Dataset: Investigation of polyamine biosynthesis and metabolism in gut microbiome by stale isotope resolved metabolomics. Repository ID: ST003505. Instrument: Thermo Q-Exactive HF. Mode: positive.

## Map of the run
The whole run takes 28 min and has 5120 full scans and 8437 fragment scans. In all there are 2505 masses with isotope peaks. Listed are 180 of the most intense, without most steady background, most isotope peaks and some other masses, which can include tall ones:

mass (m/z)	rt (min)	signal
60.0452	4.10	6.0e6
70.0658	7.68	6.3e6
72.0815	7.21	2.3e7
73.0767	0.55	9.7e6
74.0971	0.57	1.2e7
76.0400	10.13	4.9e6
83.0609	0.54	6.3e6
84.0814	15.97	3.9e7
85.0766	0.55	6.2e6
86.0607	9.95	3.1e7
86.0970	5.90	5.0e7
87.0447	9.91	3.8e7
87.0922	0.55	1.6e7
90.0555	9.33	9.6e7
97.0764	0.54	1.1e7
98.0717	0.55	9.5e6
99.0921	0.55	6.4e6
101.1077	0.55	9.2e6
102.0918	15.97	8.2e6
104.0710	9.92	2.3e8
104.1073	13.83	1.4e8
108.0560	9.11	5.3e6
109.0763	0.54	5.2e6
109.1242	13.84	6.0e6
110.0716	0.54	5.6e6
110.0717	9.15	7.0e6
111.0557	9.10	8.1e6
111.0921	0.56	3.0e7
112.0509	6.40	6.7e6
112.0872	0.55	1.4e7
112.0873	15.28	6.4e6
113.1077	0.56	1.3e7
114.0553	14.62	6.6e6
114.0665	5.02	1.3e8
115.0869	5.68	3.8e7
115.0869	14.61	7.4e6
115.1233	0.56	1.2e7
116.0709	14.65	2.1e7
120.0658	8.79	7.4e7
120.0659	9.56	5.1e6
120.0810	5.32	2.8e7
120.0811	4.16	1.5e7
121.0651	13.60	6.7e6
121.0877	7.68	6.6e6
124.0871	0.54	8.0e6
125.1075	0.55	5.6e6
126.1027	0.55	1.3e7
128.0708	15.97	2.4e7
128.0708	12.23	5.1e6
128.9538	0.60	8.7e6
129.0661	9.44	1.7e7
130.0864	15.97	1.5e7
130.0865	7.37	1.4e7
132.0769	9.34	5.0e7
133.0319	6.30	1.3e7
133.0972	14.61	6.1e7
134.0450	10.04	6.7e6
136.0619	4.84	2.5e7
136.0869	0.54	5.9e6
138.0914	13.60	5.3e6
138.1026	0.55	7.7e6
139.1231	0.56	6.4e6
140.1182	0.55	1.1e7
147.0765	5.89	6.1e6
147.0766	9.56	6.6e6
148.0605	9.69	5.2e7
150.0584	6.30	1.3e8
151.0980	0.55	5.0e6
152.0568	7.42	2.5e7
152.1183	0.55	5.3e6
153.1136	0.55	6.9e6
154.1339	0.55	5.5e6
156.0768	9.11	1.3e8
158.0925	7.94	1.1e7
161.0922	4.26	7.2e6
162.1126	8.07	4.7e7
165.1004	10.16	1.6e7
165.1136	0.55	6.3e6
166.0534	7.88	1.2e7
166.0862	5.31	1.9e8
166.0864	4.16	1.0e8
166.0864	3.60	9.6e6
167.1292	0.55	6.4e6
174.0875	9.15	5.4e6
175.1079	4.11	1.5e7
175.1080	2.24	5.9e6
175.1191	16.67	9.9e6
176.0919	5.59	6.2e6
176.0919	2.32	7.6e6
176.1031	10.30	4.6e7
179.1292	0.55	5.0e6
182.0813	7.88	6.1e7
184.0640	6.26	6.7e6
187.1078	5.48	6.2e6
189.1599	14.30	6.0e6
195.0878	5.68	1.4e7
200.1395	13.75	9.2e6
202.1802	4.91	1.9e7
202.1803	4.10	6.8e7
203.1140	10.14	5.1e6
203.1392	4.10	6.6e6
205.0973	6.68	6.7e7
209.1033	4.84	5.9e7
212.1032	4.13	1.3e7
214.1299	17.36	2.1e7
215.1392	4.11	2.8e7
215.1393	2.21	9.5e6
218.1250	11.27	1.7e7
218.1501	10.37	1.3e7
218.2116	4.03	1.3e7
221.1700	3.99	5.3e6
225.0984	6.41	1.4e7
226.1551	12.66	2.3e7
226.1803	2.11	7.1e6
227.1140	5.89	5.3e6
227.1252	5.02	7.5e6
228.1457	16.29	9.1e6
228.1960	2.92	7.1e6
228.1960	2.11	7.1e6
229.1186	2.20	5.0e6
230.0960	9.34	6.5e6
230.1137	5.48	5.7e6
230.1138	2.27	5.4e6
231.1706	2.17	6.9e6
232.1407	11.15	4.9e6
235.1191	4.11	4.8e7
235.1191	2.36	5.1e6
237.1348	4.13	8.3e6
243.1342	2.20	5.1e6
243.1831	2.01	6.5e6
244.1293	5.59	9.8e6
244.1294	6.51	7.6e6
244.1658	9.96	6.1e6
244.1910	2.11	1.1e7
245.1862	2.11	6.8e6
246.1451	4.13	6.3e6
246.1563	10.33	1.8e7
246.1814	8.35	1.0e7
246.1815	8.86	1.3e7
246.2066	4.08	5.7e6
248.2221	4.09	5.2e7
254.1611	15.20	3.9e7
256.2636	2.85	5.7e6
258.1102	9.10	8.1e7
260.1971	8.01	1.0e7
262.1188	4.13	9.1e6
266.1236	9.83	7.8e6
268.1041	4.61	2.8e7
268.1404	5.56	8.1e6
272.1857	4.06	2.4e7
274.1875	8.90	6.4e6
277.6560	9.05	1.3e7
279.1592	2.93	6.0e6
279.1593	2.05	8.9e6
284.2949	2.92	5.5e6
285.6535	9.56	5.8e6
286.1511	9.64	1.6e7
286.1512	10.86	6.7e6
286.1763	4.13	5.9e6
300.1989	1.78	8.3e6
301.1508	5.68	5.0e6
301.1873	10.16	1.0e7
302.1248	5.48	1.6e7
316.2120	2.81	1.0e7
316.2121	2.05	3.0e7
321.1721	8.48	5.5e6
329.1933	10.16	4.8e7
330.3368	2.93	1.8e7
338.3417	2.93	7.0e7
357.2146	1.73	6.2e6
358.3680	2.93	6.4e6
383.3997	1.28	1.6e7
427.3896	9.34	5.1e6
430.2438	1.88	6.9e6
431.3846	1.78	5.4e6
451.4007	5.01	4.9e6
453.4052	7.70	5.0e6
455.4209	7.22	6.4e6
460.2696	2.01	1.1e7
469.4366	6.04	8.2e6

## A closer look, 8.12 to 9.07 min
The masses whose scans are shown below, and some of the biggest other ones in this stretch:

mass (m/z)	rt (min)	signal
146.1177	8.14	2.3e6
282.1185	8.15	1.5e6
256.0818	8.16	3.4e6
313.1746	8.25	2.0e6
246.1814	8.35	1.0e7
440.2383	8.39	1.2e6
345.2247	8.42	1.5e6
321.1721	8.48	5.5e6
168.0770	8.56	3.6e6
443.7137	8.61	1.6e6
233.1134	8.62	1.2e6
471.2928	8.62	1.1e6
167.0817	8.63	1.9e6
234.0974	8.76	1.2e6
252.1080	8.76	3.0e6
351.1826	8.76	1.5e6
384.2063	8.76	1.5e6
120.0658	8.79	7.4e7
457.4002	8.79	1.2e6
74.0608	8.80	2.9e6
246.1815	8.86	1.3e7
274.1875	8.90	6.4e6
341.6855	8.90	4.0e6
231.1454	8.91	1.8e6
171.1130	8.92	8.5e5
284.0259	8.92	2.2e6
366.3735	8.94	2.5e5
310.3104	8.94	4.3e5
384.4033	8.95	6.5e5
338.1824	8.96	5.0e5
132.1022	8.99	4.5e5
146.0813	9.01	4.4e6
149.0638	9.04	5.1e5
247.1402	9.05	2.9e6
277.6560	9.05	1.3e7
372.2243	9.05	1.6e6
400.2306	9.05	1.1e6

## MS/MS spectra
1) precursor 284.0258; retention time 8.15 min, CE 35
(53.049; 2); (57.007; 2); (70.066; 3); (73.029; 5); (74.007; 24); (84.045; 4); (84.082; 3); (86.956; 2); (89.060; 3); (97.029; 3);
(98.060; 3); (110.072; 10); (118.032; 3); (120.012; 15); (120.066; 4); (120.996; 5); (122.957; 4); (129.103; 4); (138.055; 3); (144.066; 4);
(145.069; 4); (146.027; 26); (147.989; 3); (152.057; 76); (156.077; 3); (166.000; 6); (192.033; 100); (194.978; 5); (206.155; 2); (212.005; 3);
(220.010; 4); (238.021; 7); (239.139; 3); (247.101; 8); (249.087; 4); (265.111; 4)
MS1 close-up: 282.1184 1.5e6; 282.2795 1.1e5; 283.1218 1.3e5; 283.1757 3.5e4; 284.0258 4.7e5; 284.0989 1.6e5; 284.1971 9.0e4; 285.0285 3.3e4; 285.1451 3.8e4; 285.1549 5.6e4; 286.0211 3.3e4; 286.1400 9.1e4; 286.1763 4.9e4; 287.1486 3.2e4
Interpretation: Assigned product ions: 192.033 C6H10NO4S+, 146.027 C5H8NO2S+. C8H14NO6S2+; most likely C8H13NO6S2 as [M+H]+. No structure assigned. Likely class: Carboxylic acids and derivatives.

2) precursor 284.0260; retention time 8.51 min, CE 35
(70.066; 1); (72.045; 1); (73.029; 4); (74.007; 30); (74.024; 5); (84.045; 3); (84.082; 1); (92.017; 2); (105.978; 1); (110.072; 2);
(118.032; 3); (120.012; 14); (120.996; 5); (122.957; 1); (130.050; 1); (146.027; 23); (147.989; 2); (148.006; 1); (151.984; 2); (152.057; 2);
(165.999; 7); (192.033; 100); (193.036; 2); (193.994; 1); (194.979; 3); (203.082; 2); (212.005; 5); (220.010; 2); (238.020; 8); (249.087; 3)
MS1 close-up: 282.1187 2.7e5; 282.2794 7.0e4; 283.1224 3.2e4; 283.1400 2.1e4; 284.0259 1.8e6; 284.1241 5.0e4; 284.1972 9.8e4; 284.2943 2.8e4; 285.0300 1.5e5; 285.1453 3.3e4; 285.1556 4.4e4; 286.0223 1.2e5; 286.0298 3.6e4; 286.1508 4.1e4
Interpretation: Assigned ions: 192.033 C6H10NO4S+, 146.027 C5H8NO2S+, 120.012 C3H6NO2S+, 74.007 C2H4NS+. C8H14NO6S2+; most likely C8H13NO6S2 as [M+H]+. No structure assigned. Likely class: Carboxylic acids and derivatives.
Structure candidates for C8H13NO6S2 [M+H]+, most likely first: CC(O)C(=O)NC(CSSCC(=O)O)C(=O)O (in silico) 0.12; other 0.88

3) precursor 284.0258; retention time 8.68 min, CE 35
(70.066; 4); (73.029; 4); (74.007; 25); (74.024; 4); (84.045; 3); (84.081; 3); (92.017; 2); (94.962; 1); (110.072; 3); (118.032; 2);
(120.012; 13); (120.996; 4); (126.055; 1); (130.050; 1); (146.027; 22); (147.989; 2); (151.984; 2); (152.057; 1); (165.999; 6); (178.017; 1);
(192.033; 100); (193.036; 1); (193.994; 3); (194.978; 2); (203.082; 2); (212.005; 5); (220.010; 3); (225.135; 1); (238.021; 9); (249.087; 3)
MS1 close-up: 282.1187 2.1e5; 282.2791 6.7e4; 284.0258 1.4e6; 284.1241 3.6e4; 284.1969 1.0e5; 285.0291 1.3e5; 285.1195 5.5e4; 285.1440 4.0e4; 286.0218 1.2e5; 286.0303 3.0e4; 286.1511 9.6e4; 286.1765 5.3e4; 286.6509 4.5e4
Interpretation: Assigned ions: 238.021 C7H12NO4S2+, 192.033 C6H10NO4S+, 165.999 C4H8NO2S2+, 146.027 C5H8NO2S+, 120.012 C3H6NO2S+, 74.007 C2H4NS+. C8H14NO6S2+; most likely C8H13NO6S2 as [M+H]+. No structure assigned. Likely class: Carboxylic acids and derivatives.
Structure candidates for C8H13NO6S2 [M+H]+, most likely first: CC(O)C(=O)NC(CSSCC(=O)O)C(=O)O (in silico) 0.12; other 0.88

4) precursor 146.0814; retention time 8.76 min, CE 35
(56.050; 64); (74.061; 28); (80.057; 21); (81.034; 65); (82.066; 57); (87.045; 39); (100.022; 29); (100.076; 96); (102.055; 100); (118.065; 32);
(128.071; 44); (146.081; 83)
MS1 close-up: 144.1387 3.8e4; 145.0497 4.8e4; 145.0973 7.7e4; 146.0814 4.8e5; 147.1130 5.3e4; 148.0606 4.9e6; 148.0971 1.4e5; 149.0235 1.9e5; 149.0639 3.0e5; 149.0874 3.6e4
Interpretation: Assigned ions: 128.071 C6H10NO2+, 102.055 C4H8NO2+, 100.076 C5H10NO+, 82.066 C5H8N+, 81.034 C5H5O+, 56.050 C3H6N+. C6H12NO3+; most likely C6H11NO3 as [M+H]+. No structure assigned.

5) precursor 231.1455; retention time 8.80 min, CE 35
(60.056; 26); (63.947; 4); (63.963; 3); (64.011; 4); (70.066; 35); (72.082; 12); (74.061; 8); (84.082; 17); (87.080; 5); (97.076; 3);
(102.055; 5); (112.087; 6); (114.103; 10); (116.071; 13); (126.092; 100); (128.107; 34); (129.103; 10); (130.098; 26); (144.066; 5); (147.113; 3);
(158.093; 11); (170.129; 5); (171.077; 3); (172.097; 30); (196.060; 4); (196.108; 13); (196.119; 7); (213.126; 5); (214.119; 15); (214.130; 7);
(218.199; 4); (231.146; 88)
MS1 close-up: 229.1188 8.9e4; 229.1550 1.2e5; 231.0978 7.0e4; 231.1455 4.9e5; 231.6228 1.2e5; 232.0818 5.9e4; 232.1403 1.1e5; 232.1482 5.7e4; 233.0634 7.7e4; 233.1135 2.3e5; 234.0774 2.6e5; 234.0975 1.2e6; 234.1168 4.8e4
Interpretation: Assigned product ions: 172.097 C8H14NO3+, 128.107 C7H14NO+, 126.092 C7H12NO+, 70.066 C4H8N+. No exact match. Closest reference: Octopine, CC(NC(CCCN=C(N)N)C(=O)O)C(=O)O ([M+H]+ 247.1401), shifted by -15.9949 (-O). (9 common, 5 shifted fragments) Ion C9H19N4O3+, neutral C9H18N4O3. Treat the relationship as a lead only.

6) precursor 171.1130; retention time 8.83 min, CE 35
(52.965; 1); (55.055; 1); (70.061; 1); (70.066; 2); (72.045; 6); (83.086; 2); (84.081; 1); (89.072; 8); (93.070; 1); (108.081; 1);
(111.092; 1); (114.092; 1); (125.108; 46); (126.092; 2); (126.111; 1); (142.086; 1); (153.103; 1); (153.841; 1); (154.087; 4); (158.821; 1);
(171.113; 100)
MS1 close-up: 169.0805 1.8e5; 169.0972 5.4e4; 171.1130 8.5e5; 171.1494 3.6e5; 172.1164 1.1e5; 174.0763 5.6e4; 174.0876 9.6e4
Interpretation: The ion is C8H15N2O2+.

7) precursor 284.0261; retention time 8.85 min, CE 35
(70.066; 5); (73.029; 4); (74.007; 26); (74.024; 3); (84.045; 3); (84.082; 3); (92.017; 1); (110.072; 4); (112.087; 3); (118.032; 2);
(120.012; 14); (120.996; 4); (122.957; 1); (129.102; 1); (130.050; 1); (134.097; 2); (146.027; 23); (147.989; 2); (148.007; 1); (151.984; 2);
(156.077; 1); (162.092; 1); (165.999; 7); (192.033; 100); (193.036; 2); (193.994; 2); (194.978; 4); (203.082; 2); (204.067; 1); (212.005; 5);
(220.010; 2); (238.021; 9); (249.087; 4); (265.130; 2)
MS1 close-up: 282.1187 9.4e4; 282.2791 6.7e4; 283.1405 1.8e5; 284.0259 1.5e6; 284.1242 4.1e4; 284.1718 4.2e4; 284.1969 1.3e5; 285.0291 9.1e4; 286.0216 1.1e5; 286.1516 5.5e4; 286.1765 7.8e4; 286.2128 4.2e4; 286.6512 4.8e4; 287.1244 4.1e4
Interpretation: C8H14NO6S2+; most likely C8H13NO6S2 as [M+H]+. No structure assigned. Likely class: Carboxylic acids and derivatives.
Structure candidates for C8H13NO6S2 [M+H]+, most likely first: CC(O)C(=O)NC(CSSCC(=O)O)C(=O)O (in silico) 0.12; other 0.88

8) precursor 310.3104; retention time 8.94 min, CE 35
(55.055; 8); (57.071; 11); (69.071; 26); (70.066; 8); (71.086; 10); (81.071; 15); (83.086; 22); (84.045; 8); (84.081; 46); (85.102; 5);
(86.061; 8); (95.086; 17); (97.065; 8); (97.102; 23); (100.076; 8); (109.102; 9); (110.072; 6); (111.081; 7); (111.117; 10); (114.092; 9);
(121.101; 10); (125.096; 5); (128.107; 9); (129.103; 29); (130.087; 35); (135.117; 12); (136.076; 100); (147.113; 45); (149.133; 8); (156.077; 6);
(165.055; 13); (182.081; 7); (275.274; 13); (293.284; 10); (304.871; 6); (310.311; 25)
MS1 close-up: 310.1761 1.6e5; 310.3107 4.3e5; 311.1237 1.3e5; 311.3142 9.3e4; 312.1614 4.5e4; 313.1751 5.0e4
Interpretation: Peaks explained: 97.102 C7H13+, 84.081 C5H10N+, 83.086 C6H11+, 69.071 C5H9+. The ion is C20H40NO+.

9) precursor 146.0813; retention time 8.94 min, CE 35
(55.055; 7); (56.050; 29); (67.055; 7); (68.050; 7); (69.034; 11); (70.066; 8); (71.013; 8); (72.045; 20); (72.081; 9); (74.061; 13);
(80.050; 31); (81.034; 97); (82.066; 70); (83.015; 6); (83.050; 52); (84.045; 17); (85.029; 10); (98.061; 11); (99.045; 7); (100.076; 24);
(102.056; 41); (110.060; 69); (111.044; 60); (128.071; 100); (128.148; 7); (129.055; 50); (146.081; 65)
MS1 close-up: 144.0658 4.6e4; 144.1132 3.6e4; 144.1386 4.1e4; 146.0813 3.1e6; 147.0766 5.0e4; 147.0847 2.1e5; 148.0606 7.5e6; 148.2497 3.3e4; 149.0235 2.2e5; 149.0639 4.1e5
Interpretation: Fragments: 128.071 C6H10NO2+, 81.034 C5H5O+. The ion is C6H12NO3+.

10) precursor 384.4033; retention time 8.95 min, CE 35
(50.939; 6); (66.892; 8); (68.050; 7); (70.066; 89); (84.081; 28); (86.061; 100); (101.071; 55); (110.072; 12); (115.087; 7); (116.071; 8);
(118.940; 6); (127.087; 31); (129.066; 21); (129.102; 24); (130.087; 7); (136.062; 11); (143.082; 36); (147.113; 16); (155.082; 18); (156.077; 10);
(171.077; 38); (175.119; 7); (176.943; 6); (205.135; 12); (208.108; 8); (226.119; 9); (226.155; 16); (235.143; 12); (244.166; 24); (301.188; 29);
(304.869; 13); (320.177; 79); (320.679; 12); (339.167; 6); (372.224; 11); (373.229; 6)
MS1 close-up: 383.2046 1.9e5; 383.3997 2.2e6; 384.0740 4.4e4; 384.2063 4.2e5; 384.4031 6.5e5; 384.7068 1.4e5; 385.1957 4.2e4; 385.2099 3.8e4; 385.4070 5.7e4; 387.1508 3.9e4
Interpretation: Small ions: 171.077 C7H11N2O3+, 143.082 C6H11N2O2+, 101.071 C4H9N2O+, 86.061 C4H8NO+, 70.066 C4H8N+.

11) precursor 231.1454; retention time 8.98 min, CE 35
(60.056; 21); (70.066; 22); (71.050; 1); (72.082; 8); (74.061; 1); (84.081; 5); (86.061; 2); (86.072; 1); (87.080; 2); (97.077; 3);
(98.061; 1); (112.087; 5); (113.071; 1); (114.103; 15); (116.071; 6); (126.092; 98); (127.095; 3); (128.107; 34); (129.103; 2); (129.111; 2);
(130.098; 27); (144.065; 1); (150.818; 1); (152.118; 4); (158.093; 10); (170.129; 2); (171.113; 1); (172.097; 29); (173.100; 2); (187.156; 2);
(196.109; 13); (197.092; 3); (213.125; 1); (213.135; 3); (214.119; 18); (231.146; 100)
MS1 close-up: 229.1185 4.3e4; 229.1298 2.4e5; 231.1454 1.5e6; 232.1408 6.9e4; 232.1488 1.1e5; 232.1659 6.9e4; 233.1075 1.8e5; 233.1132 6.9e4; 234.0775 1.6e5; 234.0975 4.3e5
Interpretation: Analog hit: Octopine | CC(NC(CCCN=C(N)N)C(=O)O)C(=O)O | [M+H]+ | delta -15.9949 | -O. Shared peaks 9, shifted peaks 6. Likely C9H18N4O3, observed as [M+H]+. Suggests one oxygen fewer (a deoxy form). The scaffold is a hypothesis.

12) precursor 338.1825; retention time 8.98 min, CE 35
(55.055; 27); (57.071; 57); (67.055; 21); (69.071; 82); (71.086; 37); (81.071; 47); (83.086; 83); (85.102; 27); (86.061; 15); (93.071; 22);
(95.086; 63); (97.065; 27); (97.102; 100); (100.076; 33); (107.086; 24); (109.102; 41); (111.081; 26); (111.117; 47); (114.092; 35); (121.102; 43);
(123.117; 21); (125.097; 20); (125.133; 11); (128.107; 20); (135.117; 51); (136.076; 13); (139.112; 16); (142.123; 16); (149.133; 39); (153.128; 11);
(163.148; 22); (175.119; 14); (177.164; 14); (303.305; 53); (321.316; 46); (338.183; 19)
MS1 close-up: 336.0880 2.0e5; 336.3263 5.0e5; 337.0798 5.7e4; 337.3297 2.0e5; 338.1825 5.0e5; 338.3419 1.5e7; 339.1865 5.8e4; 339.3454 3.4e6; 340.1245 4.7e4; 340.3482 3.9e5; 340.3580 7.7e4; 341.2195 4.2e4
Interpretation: Small ions: 135.117 C10H15+, 97.102 C7H13+, 95.086 C7H11+, 83.086 C6H11+, 69.071 C5H9+. The spectrum may be mixed.

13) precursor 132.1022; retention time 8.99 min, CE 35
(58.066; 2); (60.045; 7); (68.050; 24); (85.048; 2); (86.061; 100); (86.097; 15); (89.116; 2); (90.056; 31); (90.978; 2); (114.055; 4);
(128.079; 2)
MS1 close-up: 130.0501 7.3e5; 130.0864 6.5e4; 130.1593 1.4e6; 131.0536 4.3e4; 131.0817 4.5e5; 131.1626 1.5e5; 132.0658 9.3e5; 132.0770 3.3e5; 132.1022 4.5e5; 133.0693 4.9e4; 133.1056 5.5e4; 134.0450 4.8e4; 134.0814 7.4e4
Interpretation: Fragments: 90.056 C3H8NO2+, 86.097 C5H12N+, 86.061 C4H8NO+, 68.050 C4H6N+, 60.045 C2H6NO+. [M+H]+ of C6H13NO2; a weak lead is Leucine, CC(C)CC(N)C(=O)O or something close to it. Likely class: Carboxylic acids and derivatives. The spectrum may be mixed.

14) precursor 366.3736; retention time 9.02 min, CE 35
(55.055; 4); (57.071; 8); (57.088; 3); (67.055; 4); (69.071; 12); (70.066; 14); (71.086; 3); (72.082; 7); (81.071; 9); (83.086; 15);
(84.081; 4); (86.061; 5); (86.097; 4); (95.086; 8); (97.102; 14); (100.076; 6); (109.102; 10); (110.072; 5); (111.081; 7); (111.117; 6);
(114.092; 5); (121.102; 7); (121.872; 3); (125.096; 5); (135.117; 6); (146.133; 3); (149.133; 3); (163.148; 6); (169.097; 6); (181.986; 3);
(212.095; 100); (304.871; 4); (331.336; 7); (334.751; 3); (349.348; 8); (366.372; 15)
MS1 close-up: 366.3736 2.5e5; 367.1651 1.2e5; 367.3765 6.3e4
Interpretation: Peaks explained: 109.102 C8H13+, 97.102 C7H13+, 83.086 C6H11+, 81.071 C6H9+, 70.066 C4H8N+, 69.071 C5H9+. Best ion formula, uncertain: C24H48NO+. Much of the strong signal is not assigned to this ion.

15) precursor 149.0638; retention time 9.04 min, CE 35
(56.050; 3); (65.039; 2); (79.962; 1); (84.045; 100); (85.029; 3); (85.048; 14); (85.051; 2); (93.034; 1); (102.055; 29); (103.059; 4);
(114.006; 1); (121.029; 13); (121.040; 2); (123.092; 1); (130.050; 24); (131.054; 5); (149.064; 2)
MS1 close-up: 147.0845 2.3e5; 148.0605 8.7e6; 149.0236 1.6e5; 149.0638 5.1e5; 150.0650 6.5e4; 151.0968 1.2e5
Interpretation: Likely glutamic acid, NC(CCC(=O)O)C(=O)O (C5H9NO4, [M+H]+). Likely class: Carboxylic acids and derivatives. The selected precursor is its M+1 isotope peak.

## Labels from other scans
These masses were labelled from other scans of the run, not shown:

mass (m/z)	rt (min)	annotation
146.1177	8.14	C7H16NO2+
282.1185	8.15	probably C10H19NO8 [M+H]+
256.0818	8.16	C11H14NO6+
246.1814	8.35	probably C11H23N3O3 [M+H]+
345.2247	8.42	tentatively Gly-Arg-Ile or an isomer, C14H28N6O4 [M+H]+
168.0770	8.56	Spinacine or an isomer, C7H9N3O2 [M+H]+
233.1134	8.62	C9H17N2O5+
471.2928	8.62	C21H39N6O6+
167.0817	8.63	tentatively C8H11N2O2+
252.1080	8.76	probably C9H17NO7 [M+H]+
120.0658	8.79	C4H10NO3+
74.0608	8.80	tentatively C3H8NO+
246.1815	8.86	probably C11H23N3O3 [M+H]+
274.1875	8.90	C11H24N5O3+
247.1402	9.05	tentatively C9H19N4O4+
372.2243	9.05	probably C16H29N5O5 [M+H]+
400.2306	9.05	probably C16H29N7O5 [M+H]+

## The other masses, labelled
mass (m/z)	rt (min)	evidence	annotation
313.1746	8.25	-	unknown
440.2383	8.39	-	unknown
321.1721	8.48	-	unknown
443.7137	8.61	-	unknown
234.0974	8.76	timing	probably [M+H-H2O]+ of the molecule that gives 252.1080 (C9H17NO7)
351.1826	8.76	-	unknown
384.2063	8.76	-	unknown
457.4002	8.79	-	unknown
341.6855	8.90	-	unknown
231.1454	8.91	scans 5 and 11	probably C9H18N4O3 [M+H]+
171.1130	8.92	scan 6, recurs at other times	C8H15N2O2+ (perhaps background, or a peak's tail)
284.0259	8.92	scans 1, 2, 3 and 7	probably C8H13NO6S2 [M+H]+
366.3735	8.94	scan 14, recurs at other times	tentatively C24H48NO+ (the spectrum may be mixed) (perhaps background, or a peak's tail)
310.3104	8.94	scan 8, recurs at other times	probably C20H40NO+ (perhaps background, or a peak's tail)
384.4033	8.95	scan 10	unknown
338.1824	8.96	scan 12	unknown
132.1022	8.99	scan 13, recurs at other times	tentatively Leucine or an isomer, C6H13NO2 [M+H]+ (the spectrum may be mixed) (perhaps background, or a peak's tail)
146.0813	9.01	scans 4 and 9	probably C6H11NO3 [M+H]+
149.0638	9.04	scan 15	perhaps an isotope peak of C5H10NO4+
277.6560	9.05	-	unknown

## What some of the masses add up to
- At 8.76 min, 2 masses probably come from one molecule, C9H17NO7: 252.1080 [M+H]+ and 234.0974 [M+H-H2O]+.